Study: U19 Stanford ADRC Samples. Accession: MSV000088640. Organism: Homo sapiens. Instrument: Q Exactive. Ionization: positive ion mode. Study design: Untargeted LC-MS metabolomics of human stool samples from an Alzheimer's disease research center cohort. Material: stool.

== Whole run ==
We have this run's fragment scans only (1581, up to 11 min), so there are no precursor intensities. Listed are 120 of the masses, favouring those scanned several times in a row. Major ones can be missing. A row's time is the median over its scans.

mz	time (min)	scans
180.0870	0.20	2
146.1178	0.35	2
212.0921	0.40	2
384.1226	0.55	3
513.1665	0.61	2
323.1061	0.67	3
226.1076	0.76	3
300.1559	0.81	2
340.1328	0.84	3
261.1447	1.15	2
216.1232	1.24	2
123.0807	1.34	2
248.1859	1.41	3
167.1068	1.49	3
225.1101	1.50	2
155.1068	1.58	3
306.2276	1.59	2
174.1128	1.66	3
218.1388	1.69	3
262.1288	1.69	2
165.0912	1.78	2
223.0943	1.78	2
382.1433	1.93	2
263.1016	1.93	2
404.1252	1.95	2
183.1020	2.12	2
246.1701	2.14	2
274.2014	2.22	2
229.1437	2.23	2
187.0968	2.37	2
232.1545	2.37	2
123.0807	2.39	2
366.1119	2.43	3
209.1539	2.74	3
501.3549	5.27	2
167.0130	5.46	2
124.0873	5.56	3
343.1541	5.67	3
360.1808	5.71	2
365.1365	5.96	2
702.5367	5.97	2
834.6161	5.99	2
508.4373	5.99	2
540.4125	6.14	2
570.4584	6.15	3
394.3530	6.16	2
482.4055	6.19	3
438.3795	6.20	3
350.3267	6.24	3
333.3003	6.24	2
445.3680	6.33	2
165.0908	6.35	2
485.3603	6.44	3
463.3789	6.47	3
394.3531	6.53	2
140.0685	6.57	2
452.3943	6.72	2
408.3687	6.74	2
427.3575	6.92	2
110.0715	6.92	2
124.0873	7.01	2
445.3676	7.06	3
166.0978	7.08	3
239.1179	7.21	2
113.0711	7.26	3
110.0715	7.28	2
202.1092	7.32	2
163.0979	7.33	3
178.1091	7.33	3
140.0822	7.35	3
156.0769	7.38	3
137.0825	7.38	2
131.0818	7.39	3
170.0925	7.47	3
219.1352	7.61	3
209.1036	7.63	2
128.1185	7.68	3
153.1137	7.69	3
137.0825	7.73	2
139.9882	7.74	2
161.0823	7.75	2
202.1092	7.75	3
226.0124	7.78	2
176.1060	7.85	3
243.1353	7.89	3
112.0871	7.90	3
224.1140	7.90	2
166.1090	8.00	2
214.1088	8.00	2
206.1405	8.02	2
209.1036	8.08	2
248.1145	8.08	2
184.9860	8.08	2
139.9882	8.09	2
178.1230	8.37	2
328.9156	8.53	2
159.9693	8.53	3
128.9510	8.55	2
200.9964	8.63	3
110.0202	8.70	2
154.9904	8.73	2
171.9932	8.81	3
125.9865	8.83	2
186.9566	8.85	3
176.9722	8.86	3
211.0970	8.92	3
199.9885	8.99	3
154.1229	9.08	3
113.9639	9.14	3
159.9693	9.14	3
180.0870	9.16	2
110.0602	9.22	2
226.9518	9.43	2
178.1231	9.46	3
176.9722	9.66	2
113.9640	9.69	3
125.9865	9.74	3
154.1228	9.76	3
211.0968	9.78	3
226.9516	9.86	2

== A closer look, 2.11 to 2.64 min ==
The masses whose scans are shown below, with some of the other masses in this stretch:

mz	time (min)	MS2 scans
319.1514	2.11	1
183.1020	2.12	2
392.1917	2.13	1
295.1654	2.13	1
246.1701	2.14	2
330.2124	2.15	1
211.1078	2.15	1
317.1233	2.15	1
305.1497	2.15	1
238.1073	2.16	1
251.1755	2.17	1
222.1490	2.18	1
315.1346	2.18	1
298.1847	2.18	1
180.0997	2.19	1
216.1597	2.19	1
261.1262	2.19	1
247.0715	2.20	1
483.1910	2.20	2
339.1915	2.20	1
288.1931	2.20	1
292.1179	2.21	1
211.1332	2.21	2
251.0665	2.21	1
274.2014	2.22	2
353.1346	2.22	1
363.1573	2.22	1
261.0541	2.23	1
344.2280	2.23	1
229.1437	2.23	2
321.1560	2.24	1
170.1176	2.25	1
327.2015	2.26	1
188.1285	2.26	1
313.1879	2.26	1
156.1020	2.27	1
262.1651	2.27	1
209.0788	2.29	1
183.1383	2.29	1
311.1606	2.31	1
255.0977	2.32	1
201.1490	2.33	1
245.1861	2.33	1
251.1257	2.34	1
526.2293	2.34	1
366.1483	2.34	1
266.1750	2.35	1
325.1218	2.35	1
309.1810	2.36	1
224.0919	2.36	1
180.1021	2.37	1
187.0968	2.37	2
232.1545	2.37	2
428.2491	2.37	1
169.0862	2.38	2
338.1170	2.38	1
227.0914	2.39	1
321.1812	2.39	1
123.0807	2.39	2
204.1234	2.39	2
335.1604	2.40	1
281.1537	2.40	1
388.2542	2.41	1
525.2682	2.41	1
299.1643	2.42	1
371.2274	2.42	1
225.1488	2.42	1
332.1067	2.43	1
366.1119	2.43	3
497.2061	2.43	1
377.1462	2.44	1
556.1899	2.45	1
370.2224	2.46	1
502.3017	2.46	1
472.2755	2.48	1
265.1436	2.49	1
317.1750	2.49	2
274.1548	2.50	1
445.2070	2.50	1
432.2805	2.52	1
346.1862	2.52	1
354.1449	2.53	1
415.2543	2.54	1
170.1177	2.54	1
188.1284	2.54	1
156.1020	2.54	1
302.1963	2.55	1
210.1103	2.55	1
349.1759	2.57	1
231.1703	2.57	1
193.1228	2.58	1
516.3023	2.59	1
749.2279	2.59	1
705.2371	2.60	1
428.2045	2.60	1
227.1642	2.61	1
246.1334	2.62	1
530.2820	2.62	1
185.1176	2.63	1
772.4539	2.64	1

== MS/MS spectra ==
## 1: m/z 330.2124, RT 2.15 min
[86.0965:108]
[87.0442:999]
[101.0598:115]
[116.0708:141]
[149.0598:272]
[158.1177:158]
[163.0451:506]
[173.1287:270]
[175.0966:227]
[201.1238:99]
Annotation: Small ions: 173.1287 C8H17N2O2+, 116.0708 C5H10NO2+, 101.0598 C5H9O2+, 87.0442 C4H7O2+, 86.0965 C5H12N+. Formula: undetermined. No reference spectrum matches.

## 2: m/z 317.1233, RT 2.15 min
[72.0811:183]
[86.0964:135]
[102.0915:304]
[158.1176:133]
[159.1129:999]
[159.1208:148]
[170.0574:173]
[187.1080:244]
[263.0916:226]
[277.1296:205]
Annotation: Precursor loses 3 H2O to 263.0916. Small ions: 159.1129 C7H15N2O2+, 158.1176 C8H16NO2+, 102.0915 C5H12NO+, 86.0964 C5H12N+, 72.0811 C4H10N+. Formula: undetermined. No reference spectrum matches.

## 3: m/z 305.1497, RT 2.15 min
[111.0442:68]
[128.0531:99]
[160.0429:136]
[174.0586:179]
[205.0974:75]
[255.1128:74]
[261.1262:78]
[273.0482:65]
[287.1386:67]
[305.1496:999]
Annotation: Best ion formula, uncertain: C16H21N2O4+. The call may need more than this one scan. Estimated probability 0.58.
Annotated peaks: 111.0442 C6H7O2+; 205.0974 C11H13N2O2+; 255.1128 C15H15N2O2+; 287.1386 C16H19N2O3+ (H2O lost); 305.1496 precursor

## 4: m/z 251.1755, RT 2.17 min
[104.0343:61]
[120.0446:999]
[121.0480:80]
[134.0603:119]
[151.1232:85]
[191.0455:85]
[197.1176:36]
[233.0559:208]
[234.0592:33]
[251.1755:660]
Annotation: C14H23N2O2+; most likely C14H22N2O2 as [M+H]+. No structure assigned. Estimated probability 0.91.
Candidates for C14H22N2O2 [M+H]+, with the chance of each: naepaine, CCCCCNCCOC(=O)c1ccc(N)cc1 0.07; 3-[4-(2-methoxyphenyl)piperazin-1-yl]propan-1-ol, COc1ccccc1N1CCN(CCCO)CC1 0.03; other 0.90
Annotated peaks: 120.0446 C7H6NO+; 134.0603 C8H8NO+; 151.1232 C9H15N2+; 251.1755 precursor

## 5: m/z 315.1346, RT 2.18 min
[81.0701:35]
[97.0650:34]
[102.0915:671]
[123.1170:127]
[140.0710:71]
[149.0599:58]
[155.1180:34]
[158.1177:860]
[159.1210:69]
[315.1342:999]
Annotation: Composition C17H19N2O4+; not identified further.

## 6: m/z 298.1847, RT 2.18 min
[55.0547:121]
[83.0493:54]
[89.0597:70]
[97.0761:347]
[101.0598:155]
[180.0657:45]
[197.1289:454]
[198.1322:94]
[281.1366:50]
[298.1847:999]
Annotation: Best ion formula, uncertain: C15H25N2O4+. What was isolated is the M+1 isotope of that ion. Estimated probability 0.69.

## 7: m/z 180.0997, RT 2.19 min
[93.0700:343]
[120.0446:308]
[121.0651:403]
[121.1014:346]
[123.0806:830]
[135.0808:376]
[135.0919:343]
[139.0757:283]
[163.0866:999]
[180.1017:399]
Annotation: Composition C8H15NNaO2+; not identified further. Another ion of the same compound would help confirm this.

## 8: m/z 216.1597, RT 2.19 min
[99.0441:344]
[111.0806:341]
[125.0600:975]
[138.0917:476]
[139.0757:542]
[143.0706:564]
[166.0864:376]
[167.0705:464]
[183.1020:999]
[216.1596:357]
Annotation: Composition C11H22NO3+; not identified further. Estimated probability 0.98.
Annotated peaks: 99.0441 C5H7O2+; 111.0806 C7H11O+; 138.0917 C8H12NO+; 139.0757 C8H11O2+; 143.0706 C7H11O3+ (C4H11N lost); 216.1596 precursor

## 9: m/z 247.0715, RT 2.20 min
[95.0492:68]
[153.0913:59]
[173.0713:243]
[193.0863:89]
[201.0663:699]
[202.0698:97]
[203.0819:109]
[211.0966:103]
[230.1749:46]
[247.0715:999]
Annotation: C12H11N2O4+; most likely C12H10N2O4 as [M+H]+. No structure assigned. Estimated probability 0.71.
Annotated peaks: 95.0492 C6H7O+; 173.0713 C10H9N2O+ (C2H2O3 lost); 201.0663 C11H9N2O2+ (CH2O2 lost); 203.0819 C11H11N2O2+ (CO2 lost); 247.0715 precursor

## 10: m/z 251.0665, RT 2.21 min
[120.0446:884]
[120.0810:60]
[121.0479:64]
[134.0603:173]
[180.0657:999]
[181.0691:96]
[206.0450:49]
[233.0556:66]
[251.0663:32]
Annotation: Best ion formula, uncertain: C11H11N2O5+. Estimated probability 0.73.
Annotated peaks: 120.0446 C7H6NO+; 120.0810 C8H10N+; 134.0603 C8H8NO+; 180.0657 C9H10NO3+ (C2HNO2 lost); 206.0450 C10H8NO4+ (CH3NO lost); 233.0556 C11H9N2O4+ (H2O lost); 251.0663 precursor

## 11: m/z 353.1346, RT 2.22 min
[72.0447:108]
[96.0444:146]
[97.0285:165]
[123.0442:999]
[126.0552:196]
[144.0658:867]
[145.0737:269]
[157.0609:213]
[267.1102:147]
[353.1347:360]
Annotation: Composition C16H21N2O7+; not identified further. Estimated probability 0.99.
Annotated peaks: 72.0447 C3H6NO+; 96.0444 C5H6NO+; 97.0285 C5H5O2+; 123.0442 C7H7O2+; 126.0552 C6H8NO2+; 144.0658 C6H10NO3+; 157.0609 C6H9N2O3+; 267.1102 C13H17NO5+•; 353.1347 precursor

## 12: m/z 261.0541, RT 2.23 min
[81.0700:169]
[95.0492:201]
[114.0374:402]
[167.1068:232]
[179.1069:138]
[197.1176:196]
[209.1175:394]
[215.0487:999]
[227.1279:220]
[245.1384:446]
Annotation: Best ion formula, uncertain: C9H13N2O5S+. Much of the strong signal is not assigned to this ion.

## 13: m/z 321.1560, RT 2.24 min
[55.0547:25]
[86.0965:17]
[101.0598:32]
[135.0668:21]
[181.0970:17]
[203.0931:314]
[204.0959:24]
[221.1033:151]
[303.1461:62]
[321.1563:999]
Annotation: Ion C15H21N4O4+; neutral C15H20N4O4, RDBE 8; structure open.
Annotated peaks: 55.0547 C4H7+; 86.0965 C5H12N+; 101.0598 C5H9O2+; 135.0668 C6H7N4+; 181.0970 C9H13N2O2+; 203.0931 C10H11N4O+; 221.1033 C10H13N4O2+; 303.1461 C15H19N4O3+ (H2O lost); 321.1563 precursor

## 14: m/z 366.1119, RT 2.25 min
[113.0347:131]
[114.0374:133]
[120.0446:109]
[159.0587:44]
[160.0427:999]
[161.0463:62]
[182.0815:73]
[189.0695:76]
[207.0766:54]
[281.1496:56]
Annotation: C16H20N3O5S+; most likely C16H19N3O5S as [M+H]+. No structure assigned. Estimated probability 0.95.
Candidates for C16H19N3O5S [M+H]+, with the chance of each: amoxicillin diketopiperazine, CC1(C)SC(C2NC(=O)C(c3ccc(O)cc3)NC2=O)NC1C(=O)O 0.18; other 0.82
Annotated peaks: 113.0347 C4H5N2O2+; 114.0374 C5H8NS+; 120.0446 C7H6NO+; 159.0587 C6H11N2OS+; 160.0427 C6H10NO2S+; 182.0815 C9H12NO3+; 207.0766 C10H11N2O3+

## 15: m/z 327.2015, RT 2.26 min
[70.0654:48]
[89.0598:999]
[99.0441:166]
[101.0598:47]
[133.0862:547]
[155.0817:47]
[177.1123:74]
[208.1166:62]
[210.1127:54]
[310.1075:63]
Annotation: heptaethylene glycol, OCCOCCOCCOCCOCCOCCOCCO; C14H30O8, [M+H]+. No standard was run. Estimated probability 0.96. Class: Organooxygen compounds.
Candidates for C14H30O8 [M+H]+, with the chance of each: heptaethylene glycol, OCCOCCOCCOCCOCCOCCOCCO 0.96; other 0.04
Annotated peaks: 89.0598 C4H9O2+ from *CCOCCO; 99.0441 C5H7O2+; 101.0598 C5H9O2+; 133.0862 C6H13O3+ from *CCOCCOCCO; 177.1123 C8H17O4+ from *CCOCCOCCOCCO

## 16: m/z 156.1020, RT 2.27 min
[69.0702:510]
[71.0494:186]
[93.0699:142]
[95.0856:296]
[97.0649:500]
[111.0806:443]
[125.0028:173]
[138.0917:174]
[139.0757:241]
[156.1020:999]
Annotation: Composition C8H14NO2+; not identified further. Estimated probability 1.00.
Annotated peaks: 69.0702 C5H9+ (C3H5NO2 lost); 71.0494 C4H7O+ (C4H7NO lost); 93.0699 C7H9+ (CH5NO2 lost); 95.0856 C7H11+ (CH3NO2 lost); 97.0649 C6H9O+ (C2H5NO lost); 111.0806 C7H11O+ (CH3NO lost); 138.0917 C8H12NO+ (H2O lost); 139.0757 C8H11O2+ (NH3 lost); 156.1020 precursor

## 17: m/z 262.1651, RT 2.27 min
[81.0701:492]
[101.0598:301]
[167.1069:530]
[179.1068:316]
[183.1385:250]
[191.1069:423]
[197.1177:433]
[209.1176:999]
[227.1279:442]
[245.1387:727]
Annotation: Composition C12H24NO5+; not identified further. Estimated probability 1.00.
Annotated peaks: 81.0701 C6H9+; 101.0598 C5H9O2+; 167.1069 C10H15O2+; 179.1068 C11H15O2+; 183.1385 C11H19O2+ (CH5NO3 lost); 191.1069 C12H15O2+; 197.1177 C11H17O3+; 209.1176 C12H17O3+ (2 H2O + NH3 lost); 227.1279 C12H19O4+ (H2O + NH3 lost); 245.1387 C12H21O5+ (NH3 lost)

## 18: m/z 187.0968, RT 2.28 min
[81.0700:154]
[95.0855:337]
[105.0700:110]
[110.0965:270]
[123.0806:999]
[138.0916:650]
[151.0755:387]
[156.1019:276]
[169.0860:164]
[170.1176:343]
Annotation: C9H15O4+; most likely C9H14O4 as [M+H]+. No structure assigned. Estimated probability 0.93.
Annotated peaks: 81.0700 C6H9+; 95.0855 C7H11+ (C2H4O4 lost); 105.0700 C8H9+; 123.0806 C8H11O+ (CH2O2 + H2O lost); 151.0755 C9H11O2+ (2 H2O lost); 169.0860 C9H13O3+ (H2O lost)

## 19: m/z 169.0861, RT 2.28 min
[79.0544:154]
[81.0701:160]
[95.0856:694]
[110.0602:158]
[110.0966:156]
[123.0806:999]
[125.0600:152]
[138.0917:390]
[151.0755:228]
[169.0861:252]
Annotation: Appears at about the same time as scan 18, and together they fit one molecule, C9H14O4, as [M+H]+ there and [M+H-H2O]+ here. The ion is then C9H13O3+.
Annotated peaks: 79.0544 C6H7+ (C3H6O3 lost); 81.0701 C6H9+ (C3H4O3 lost); 95.0856 C7H11+ (C2H2O3 lost); 123.0806 C8H11O+ (CH2O2 lost); 125.0600 C7H9O2+ (C2H4O lost); 151.0755 C9H11O2+ (H2O lost); 169.0861 precursor

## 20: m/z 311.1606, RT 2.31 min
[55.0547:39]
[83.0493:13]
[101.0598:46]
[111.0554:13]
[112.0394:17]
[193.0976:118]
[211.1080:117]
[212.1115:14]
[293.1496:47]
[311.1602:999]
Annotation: Best ion formula, uncertain: C15H23N2O5+. Estimated probability 0.68.
Candidates for C15H22N2O5 [M+H]+, with the chance of each: 5-[[3-(4-carboxybutoxy)-2-pyridinyl]amino]pentanoic acid, O=C(O)CCCCNc1ncccc1OCCCCC(=O)O 0.31; O=C(O)CCCCN(CCCCC(=O)O)c1ncccc1O (in silico) 0.03; other 0.66
Annotated peaks: 55.0547 C4H7+; 83.0493 C5H7O+; 101.0598 C5H9O2+; 111.0554 C5H7N2O+; 112.0394 C5H6NO2+; 193.0976 C10H13N2O2+; 211.1080 C10H15N2O3+; 293.1496 C15H21N2O4+ (H2O lost); 311.1602 precursor

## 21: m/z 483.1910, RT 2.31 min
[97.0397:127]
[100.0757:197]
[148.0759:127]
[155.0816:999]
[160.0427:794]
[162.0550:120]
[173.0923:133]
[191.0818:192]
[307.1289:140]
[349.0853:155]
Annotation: C21H31N4O7S+; most likely C21H30N4O7S as [M+H]+. No structure assigned. Estimated probability 0.81.
Annotated peaks: 97.0397 C4H5N2O+; 100.0757 C5H10NO+; 148.0759 C9H10NO+; 155.0816 C7H11N2O2+; 160.0427 C6H10NO2S+; 162.0550 C9H8NO2+; 173.0923 C7H13N2O3+; 191.0818 C10H11N2O2+; 307.1289 C15H19N2O5+; 349.0853 C16H17N2O5S+

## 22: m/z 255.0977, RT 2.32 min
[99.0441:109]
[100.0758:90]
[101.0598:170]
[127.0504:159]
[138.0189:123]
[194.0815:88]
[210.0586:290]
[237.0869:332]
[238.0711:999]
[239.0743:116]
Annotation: Composition C11H15N2O5+; not identified further. Estimated probability 1.00.
Annotated peaks: 99.0441 C5H7O2+; 100.0758 C5H10NO+; 101.0598 C5H9O2+; 127.0504 C5H7N2O2+; 138.0189 C6H4NO3+; 194.0815 C10H12NO3+ (CH3NO2 lost); 237.0869 C11H13N2O4+ (H2O lost); 238.0711 C11H12NO5+ (NH3 lost)

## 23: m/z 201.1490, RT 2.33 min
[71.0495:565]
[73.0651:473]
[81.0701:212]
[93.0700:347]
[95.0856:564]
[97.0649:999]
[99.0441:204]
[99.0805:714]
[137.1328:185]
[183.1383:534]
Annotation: Composition C11H21O3+; not identified further. Estimated probability 1.00.
Annotated peaks: 71.0495 C4H7O+; 73.0651 C4H9O+; 81.0701 C6H9+; 93.0700 C7H9+; 95.0856 C7H11+; 97.0649 C6H9O+; 99.0441 C5H7O2+; 99.0805 C6H11O+; 137.1328 C10H17+ (CH2O2 + H2O lost); 183.1383 C11H19O2+ (H2O lost)

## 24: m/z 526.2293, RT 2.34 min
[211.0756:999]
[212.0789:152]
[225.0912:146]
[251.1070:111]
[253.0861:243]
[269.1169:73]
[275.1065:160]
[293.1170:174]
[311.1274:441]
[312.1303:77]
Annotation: C25H36NO11+; most likely C25H32O11 as [M+NH4]+. No structure assigned. Estimated probability 0.93.
Annotated peaks: 211.0756 C14H11O2+; 225.0912 C15H13O2+; 251.1070 C17H15O2+; 253.0861 C16H13O3+; 269.1169 C17H17O3+; 275.1065 C19H15O2+

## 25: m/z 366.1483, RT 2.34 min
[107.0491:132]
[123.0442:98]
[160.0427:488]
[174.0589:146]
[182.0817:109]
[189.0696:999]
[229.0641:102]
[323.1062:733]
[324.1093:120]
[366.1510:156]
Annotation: Best ion formula, uncertain: C17H24N3O4S+. Another ion of the same compound would help confirm this. Estimated probability 0.81.
Annotated peaks: 107.0491 C7H7O+; 123.0442 C7H7O2+; 160.0427 C6H10NO2S+; 174.0589 C7H12NO2S+; 182.0817 C9H12NO3+; 229.0641 C9H13N2O3S+; 323.1062 C15H19N2O4S+ (C2H5N lost); 366.1510 precursor

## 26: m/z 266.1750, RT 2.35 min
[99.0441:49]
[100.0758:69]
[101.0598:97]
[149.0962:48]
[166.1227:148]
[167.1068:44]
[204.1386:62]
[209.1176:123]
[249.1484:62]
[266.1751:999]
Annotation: Composition C15H24NO3+; not identified further. Estimated probability 0.99.
Annotated peaks: 99.0441 C5H7O2+; 100.0758 C5H10NO+; 101.0598 C5H9O2+; 149.0962 C10H13O+; 166.1227 C10H16NO+; 167.1068 C10H15O2+ (C5H9NO lost); 204.1386 C13H18NO+ (C2H6O2 lost); 209.1176 C12H17O3+ (C3H7N lost); 249.1484 C15H21O3+ (NH3 lost); 266.1751 precursor

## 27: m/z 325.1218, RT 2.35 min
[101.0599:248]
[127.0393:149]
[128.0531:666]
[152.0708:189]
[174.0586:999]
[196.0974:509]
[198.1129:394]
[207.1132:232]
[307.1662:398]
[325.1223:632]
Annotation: Best ion formula, uncertain: C15H21N2O4S+. Estimated probability 0.85.
Annotated peaks: 101.0599 C5H9O2+; 127.0393 C6H7O3+; 128.0531 C6H10NS+; 152.0708 C8H10NO2+; 174.0586 C7H12NO2S+; 196.0974 C10H14NO3+; 198.1129 C10H16NO3+; 207.1132 C11H15N2O2+; 325.1223 precursor

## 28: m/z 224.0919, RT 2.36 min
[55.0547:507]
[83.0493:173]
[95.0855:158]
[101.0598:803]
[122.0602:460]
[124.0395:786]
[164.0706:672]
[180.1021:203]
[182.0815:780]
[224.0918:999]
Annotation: Composition C11H14NO4+; not identified further. Estimated probability 0.99.
Annotated peaks: 55.0547 C4H7+; 83.0493 C5H7O+; 95.0855 C7H11+; 101.0598 C5H9O2+; 122.0602 C7H8NO+; 124.0395 C6H6NO2+; 164.0706 C9H10NO2+ (C2H4O2 lost); 180.1021 C10H14NO2+ (CO2 lost); 182.0815 C9H12NO3+ (C2H2O lost); 224.0918 precursor

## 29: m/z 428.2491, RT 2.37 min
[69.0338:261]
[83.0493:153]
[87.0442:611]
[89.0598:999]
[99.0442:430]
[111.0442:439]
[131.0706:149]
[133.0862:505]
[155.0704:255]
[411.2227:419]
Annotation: C18H38NO10+; most likely C18H34O10 as [M+NH4]+. No structure assigned. Estimated probability 0.98.
Annotated peaks: 69.0338 C4H5O+; 83.0493 C5H7O+; 87.0442 C4H7O2+; 89.0598 C4H9O2+; 99.0442 C5H7O2+; 111.0442 C6H7O2+; 131.0706 C6H11O3+; 133.0862 C6H13O3+; 155.0704 C8H11O3+; 411.2227 C18H35O10+ (NH3 lost)

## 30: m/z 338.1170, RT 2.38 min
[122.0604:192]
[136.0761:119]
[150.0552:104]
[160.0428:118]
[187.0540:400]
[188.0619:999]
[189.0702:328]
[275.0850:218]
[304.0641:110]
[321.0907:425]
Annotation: C15H20N3O4S+; most likely C15H19N3O4S as [M+H]+. No structure assigned. Estimated probability 0.88.
Annotated peaks: 122.0604 C7H8NO+; 136.0761 C8H10NO+; 150.0552 C8H8NO2+; 160.0428 C6H10NO2S+; 187.0540 C7H11N2O2S+; 189.0702 C7H13N2O2S+; 275.0850 C14H15N2O2S+ (CH5NO2 lost); 321.0907 C15H17N2O4S+ (NH3 lost)

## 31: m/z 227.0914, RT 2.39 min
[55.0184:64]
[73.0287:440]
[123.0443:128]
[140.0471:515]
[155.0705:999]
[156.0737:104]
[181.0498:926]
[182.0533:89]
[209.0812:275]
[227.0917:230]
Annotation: C11H15O5+; most likely C11H14O5 as [M+H]+. No structure assigned. Estimated probability 1.00.
Candidates for C11H14O5 [M+H]+, with the chance of each: COc1cc(C(=O)CCO)cc(OC)c1O 0.44; COc1cc(C(=O)CCO)cc(CO)c1O 0.03; other 0.53
Annotated peaks: 55.0184 C3H3O+; 73.0287 C3H5O2+; 123.0443 C7H7O2+; 140.0471 C7H8O3+•; 155.0705 C8H11O3+ (C3H4O2 lost); 181.0498 C9H9O4+ (C2H6O lost); 209.0812 C11H13O4+ (H2O lost); 227.0917 precursor

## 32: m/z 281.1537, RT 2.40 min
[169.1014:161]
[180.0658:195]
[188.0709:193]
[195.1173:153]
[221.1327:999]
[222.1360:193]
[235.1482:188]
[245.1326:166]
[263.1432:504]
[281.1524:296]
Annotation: Composition C19H21O2+; not identified further. Estimated probability 1.00.
Candidates for C19H22O3 [M+H-H2O]+, with the chance of each: Cc1ccc2c(CCC3CC(O)CC(=O)O3)c(C)ccc2c1 0.16; other 0.84
Annotated peaks: 169.1014 C13H13+; 195.1173 C15H15+ (C4H6O2 lost); 221.1327 C17H17+ (C2H4O2 lost); 235.1482 C18H19+ (CH2O2 lost); 245.1326 C19H17+ (2 H2O lost); 263.1432 C19H19O+ (H2O lost); 281.1524 precursor

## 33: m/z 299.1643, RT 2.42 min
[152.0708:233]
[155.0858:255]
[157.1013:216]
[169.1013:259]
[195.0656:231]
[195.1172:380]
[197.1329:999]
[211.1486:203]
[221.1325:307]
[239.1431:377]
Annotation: Composition C19H23O3+; not identified further. Estimated probability 1.00.
Annotated peaks: 155.0858 C12H11+; 157.1013 C12H13+; 169.1013 C13H13+; 195.1172 C15H15+; 197.1329 C15H17+; 211.1486 C16H19+ (C3H4O3 lost); 221.1325 C17H17+ (C2H6O3 lost); 239.1431 C17H19O+ (C2H4O2 lost)

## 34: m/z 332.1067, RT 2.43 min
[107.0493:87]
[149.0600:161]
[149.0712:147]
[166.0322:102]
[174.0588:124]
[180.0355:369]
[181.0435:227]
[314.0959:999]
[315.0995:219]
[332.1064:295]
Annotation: C16H18N3O3S+; most likely C16H17N3O3S as [M+H]+. No structure assigned. Estimated probability 0.95.
Candidates for C16H17N3O3S [M+H]+, with the chance of each: COc1ccc2nc(SCc3[nH]cc(C)c(=O)c3CO)[nH]c2c1 (in silico) 0.16; COc1ccc2nc(S(=O)Cc3[nH]cc(C)c(=O)c3C)[nH]c2c1 0.05; other 0.79
Annotated peaks: 107.0493 C7H7O+; 149.0600 C9H9O2+; 149.0712 C8H9N2O+; 166.0322 C8H8NOS+; 174.0588 C7H12NO2S+; 180.0355 C8H8N2OS+•; 181.0435 C8H9N2OS+; 314.0959 C16H16N3O2S+ (H2O lost); 332.1064 precursor

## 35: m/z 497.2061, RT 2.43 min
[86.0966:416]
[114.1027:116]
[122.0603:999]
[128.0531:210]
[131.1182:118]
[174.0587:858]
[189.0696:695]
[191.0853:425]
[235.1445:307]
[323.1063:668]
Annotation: C22H33N4O7S+; most likely C22H32N4O7S as [M+H]+. No structure assigned. Estimated probability 0.97.
Annotated peaks: 86.0966 C5H12N+; 114.1027 C5H12N3+; 122.0603 C7H8NO+; 128.0531 C6H10NS+; 131.1182 C6H15N2O+; 174.0587 C7H12NO2S+; 235.1445 C13H19N2O2+; 323.1063 C15H19N2O4S+

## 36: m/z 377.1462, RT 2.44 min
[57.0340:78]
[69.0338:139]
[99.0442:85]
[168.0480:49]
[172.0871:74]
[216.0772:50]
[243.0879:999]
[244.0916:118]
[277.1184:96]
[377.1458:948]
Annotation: [M+H]+ of C17H20N4O6. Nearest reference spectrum Riboflavin, c12nc3cc(C)c(C)cc3n(CC(O)C(O)C(O)CO)c-1nc(=O)nc2O; the fit is partial, so an isomer is as likely.
Annotated peaks: 57.0340 C3H5O+; 69.0338 C4H5O+; 99.0442 C5H7O2+; 172.0871 C10H10N3+; 216.0772 C11H10N3O2+; 243.0879 C12H11N4O2+; 377.1458 precursor

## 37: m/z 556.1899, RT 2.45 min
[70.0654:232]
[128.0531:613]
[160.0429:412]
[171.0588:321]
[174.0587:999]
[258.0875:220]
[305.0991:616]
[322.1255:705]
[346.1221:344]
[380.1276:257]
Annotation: Small ions: 70.0654 C4H8N+. Candidate ion formulas, none certain: C31H30N3O5S+ 0.08. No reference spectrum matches.

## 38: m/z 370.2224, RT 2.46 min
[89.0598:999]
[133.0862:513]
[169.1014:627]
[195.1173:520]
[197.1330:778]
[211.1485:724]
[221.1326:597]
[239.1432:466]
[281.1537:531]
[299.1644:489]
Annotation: C19H32NO6+; most likely C19H28O6 as [M+NH4]+. No structure assigned. Estimated probability 0.91.
Annotated peaks: 89.0598 C4H9O2+; 133.0862 C6H13O3+; 169.1014 C13H13+; 195.1173 C15H15+; 197.1330 C15H17+; 211.1485 C16H19+; 221.1326 C17H17+; 239.1432 C17H19O+; 281.1537 C19H21O2+; 299.1644 C19H23O3+

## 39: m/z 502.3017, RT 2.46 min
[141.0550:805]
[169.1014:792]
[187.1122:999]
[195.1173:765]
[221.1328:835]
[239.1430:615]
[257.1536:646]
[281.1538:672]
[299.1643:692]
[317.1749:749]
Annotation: Best ion formula, uncertain: C25H44NO9+. Estimated probability 0.60.
Annotated peaks: 141.0550 C7H9O3+; 169.1014 C13H13+; 187.1122 C13H15O+; 195.1173 C15H15+; 221.1328 C17H17+; 239.1430 C17H19O+; 257.1536 C17H21O2+

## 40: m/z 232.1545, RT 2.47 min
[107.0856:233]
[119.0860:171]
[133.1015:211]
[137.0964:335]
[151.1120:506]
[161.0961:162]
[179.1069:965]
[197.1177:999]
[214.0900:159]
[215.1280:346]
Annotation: C11H22NO4+; most likely C11H18O4 as [M+NH4]+. No structure assigned. Estimated probability 0.96.
Annotated peaks: 107.0856 C8H11+; 119.0860 C9H11+; 133.1015 C10H13+; 137.0964 C9H13O+; 151.1120 C10H15O+; 161.0961 C11H13O+; 179.1069 C11H15O2+ (2 H2O + NH3 lost); 197.1177 C11H17O3+ (H2O + NH3 lost); 215.1280 C11H19O4+ (NH3 lost)

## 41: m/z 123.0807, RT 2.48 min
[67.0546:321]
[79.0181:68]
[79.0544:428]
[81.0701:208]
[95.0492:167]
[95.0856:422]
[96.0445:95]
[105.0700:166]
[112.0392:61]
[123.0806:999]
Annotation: Composition C8H11O+; not identified further. Estimated probability 1.00.
Annotated peaks: 67.0546 C5H7+ (C3H4O lost); 79.0181 C5H3O+ (C3H8 lost); 79.0544 C6H7+ (C2H4O lost); 81.0701 C6H9+ (C2H2O lost); 95.0492 C6H7O+ (C2H4 lost); 95.0856 C7H11+ (CO lost); 105.0700 C8H9+ (H2O lost); 123.0806 precursor

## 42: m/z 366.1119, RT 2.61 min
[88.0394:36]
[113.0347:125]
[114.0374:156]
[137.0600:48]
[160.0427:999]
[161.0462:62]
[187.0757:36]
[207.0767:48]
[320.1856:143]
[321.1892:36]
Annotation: C16H20N3O5S+; most likely C16H19N3O5S as [M+H]+. No structure assigned. Estimated probability 0.96.
Candidates for C16H19N3O5S [M+H]+, with the chance of each: amoxicillin diketopiperazine, CC1(C)SC(C2NC(=O)C(c3ccc(O)cc3)NC2=O)NC1C(=O)O 0.18; other 0.82
Annotated peaks: 113.0347 C4H5N2O2+; 114.0374 C5H8NS+; 137.0600 C8H9O2+; 160.0427 C6H10NO2S+; 207.0767 C10H11N2O3+

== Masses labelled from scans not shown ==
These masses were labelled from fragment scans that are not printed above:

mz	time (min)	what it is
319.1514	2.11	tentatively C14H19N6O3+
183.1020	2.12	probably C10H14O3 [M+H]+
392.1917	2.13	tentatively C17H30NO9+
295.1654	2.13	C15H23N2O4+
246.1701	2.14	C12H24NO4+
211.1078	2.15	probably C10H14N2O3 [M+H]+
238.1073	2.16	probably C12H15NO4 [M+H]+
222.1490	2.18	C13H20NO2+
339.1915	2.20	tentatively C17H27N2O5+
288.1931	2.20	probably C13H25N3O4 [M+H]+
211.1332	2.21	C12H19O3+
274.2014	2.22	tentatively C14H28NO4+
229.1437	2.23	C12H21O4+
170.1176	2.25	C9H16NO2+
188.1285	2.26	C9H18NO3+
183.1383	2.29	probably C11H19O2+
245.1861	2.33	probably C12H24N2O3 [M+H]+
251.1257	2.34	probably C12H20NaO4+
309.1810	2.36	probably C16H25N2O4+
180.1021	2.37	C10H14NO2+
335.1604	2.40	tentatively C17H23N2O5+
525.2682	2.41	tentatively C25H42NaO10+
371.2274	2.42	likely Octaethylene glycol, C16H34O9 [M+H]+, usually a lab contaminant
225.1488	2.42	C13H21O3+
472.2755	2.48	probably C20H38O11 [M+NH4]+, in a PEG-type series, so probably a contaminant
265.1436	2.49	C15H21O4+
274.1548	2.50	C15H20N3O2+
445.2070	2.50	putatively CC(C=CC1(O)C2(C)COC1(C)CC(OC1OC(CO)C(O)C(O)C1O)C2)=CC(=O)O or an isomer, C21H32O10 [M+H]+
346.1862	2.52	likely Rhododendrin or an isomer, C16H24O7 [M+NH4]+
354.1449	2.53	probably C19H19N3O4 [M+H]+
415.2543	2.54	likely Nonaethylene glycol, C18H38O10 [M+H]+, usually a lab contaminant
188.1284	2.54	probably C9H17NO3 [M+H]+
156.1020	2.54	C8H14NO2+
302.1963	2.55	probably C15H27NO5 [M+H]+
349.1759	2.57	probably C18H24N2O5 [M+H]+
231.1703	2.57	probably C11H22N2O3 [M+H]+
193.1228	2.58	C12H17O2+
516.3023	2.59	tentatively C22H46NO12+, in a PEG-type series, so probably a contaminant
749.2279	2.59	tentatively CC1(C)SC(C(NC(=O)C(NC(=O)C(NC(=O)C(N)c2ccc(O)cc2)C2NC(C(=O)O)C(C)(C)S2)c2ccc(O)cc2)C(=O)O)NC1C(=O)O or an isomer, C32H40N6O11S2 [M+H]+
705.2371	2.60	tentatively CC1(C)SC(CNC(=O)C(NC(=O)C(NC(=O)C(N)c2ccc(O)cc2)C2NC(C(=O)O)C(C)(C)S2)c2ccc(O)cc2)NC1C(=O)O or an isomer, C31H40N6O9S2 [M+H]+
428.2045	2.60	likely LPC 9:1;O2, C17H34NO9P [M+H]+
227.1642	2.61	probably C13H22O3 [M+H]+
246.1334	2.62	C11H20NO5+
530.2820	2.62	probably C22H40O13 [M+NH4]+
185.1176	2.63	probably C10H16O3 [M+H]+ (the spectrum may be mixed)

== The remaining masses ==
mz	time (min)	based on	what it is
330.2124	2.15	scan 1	unassigned
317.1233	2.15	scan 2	unassigned
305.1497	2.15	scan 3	tentatively C16H21N2O4+
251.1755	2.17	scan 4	probably C14H22N2O2 [M+H]+
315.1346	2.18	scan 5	probably C17H19N2O4+
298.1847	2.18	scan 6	perhaps an isotope peak of C15H25N2O4+
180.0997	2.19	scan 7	probably C8H15NNaO2+
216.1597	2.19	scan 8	C11H22NO3+
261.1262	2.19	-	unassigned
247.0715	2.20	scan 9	probably C12H10N2O4 [M+H]+
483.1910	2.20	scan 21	probably C21H30N4O7S [M+H]+
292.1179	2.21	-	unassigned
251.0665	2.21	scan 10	tentatively C11H11N2O5+
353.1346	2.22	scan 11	C16H21N2O7+
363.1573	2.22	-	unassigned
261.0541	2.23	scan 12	tentatively C9H13N2O5S+ (the spectrum may be mixed)
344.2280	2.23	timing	probably [M+NH4]+ of the molecule that gives 327.2015 (heptaethylene glycol), usually a lab contaminant
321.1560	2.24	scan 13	C15H21N4O4+
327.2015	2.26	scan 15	heptaethylene glycol, C14H30O8 [M+H]+, usually a lab contaminant
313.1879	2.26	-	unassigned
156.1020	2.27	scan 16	C8H14NO2+
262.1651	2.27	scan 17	C12H24NO5+
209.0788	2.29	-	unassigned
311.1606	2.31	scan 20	tentatively C15H23N2O5+
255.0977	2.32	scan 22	C11H15N2O5+
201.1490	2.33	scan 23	C11H21O3+
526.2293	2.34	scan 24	probably C25H32O11 [M+NH4]+
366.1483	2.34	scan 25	tentatively C17H24N3O4S+
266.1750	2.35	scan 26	C15H24NO3+
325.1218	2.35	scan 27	tentatively C15H21N2O4S+
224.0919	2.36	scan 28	C11H14NO4+
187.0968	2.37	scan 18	probably C9H14O4 [M+H]+
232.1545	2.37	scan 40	probably C11H18O4 [M+NH4]+
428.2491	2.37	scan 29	probably C18H34O10 [M+NH4]+, in a PEG-type series, so probably a contaminant
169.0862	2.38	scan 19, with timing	probably [M+H-H2O]+ of the molecule that gives 187.0968 (C9H14O4)
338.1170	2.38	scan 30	probably C15H19N3O4S [M+H]+
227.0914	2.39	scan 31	probably C11H14O5 [M+H]+
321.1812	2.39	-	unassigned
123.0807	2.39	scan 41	C8H11O+
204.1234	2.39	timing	probably [M+NH4]+ of the molecule that gives 187.0968 (C9H14O4)
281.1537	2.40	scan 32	C19H21O2+
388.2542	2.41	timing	probably [M+NH4]+ of the molecule that gives 371.2274 (likely Octaethylene glycol), usually a lab contaminant
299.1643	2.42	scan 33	C19H23O3+
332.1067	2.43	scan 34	probably C16H17N3O3S [M+H]+
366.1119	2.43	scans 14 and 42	probably C16H19N3O5S [M+H]+
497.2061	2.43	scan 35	probably C22H32N4O7S [M+H]+
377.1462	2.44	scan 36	tentatively Riboflavin or an isomer, C17H20N4O6 [M+H]+
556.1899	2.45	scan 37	unassigned
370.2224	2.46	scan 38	probably C19H28O6 [M+NH4]+
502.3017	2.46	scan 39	tentatively C25H44NO9+
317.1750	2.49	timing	probably [M+H-2H2O]+ of the molecule that gives 370.2224 (C19H28O6)
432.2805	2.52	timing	probably [M+NH4]+ of the molecule that gives 415.2543 (likely Nonaethylene glycol), usually a lab contaminant
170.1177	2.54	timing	probably [M+H-H2O]+ of the molecule that gives 188.1284 (C9H17NO3)
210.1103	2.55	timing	probably [M+Na]+ of the molecule that gives 188.1284 (C9H17NO3)
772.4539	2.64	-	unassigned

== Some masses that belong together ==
- At 2.26 min, 2 masses probably come from one molecule, heptaethylene glycol (C14H30O8), usually a lab contaminant: 327.2015 [M+H]+ and 344.2280 [M+NH4]+.
- At 2.37 min, 3 masses probably come from one molecule, C9H14O4: 187.0968 [M+H]+, 204.1234 [M+NH4]+ and 169.0862 [M+H-H2O]+.
- At 2.42 min, 2 masses probably come from one molecule, likely Octaethylene glycol (C16H34O9), usually a lab contaminant: 371.2274 [M+H]+ and 388.2542 [M+NH4]+.
- At 2.46 min, 2 masses probably come from one molecule, C19H28O6: 370.2224 [M+NH4]+ and 317.1750 [M+H-2H2O]+.
- At 2.54 min, 2 masses probably come from one molecule, likely Nonaethylene glycol (C18H38O10), usually a lab contaminant: 415.2543 [M+H]+ and 432.2805 [M+NH4]+.
- At 2.54 min, 3 masses probably come from one molecule, C9H17NO3: 188.1284 [M+H]+, 210.1103 [M+Na]+ and 170.1177 [M+H-H2O]+.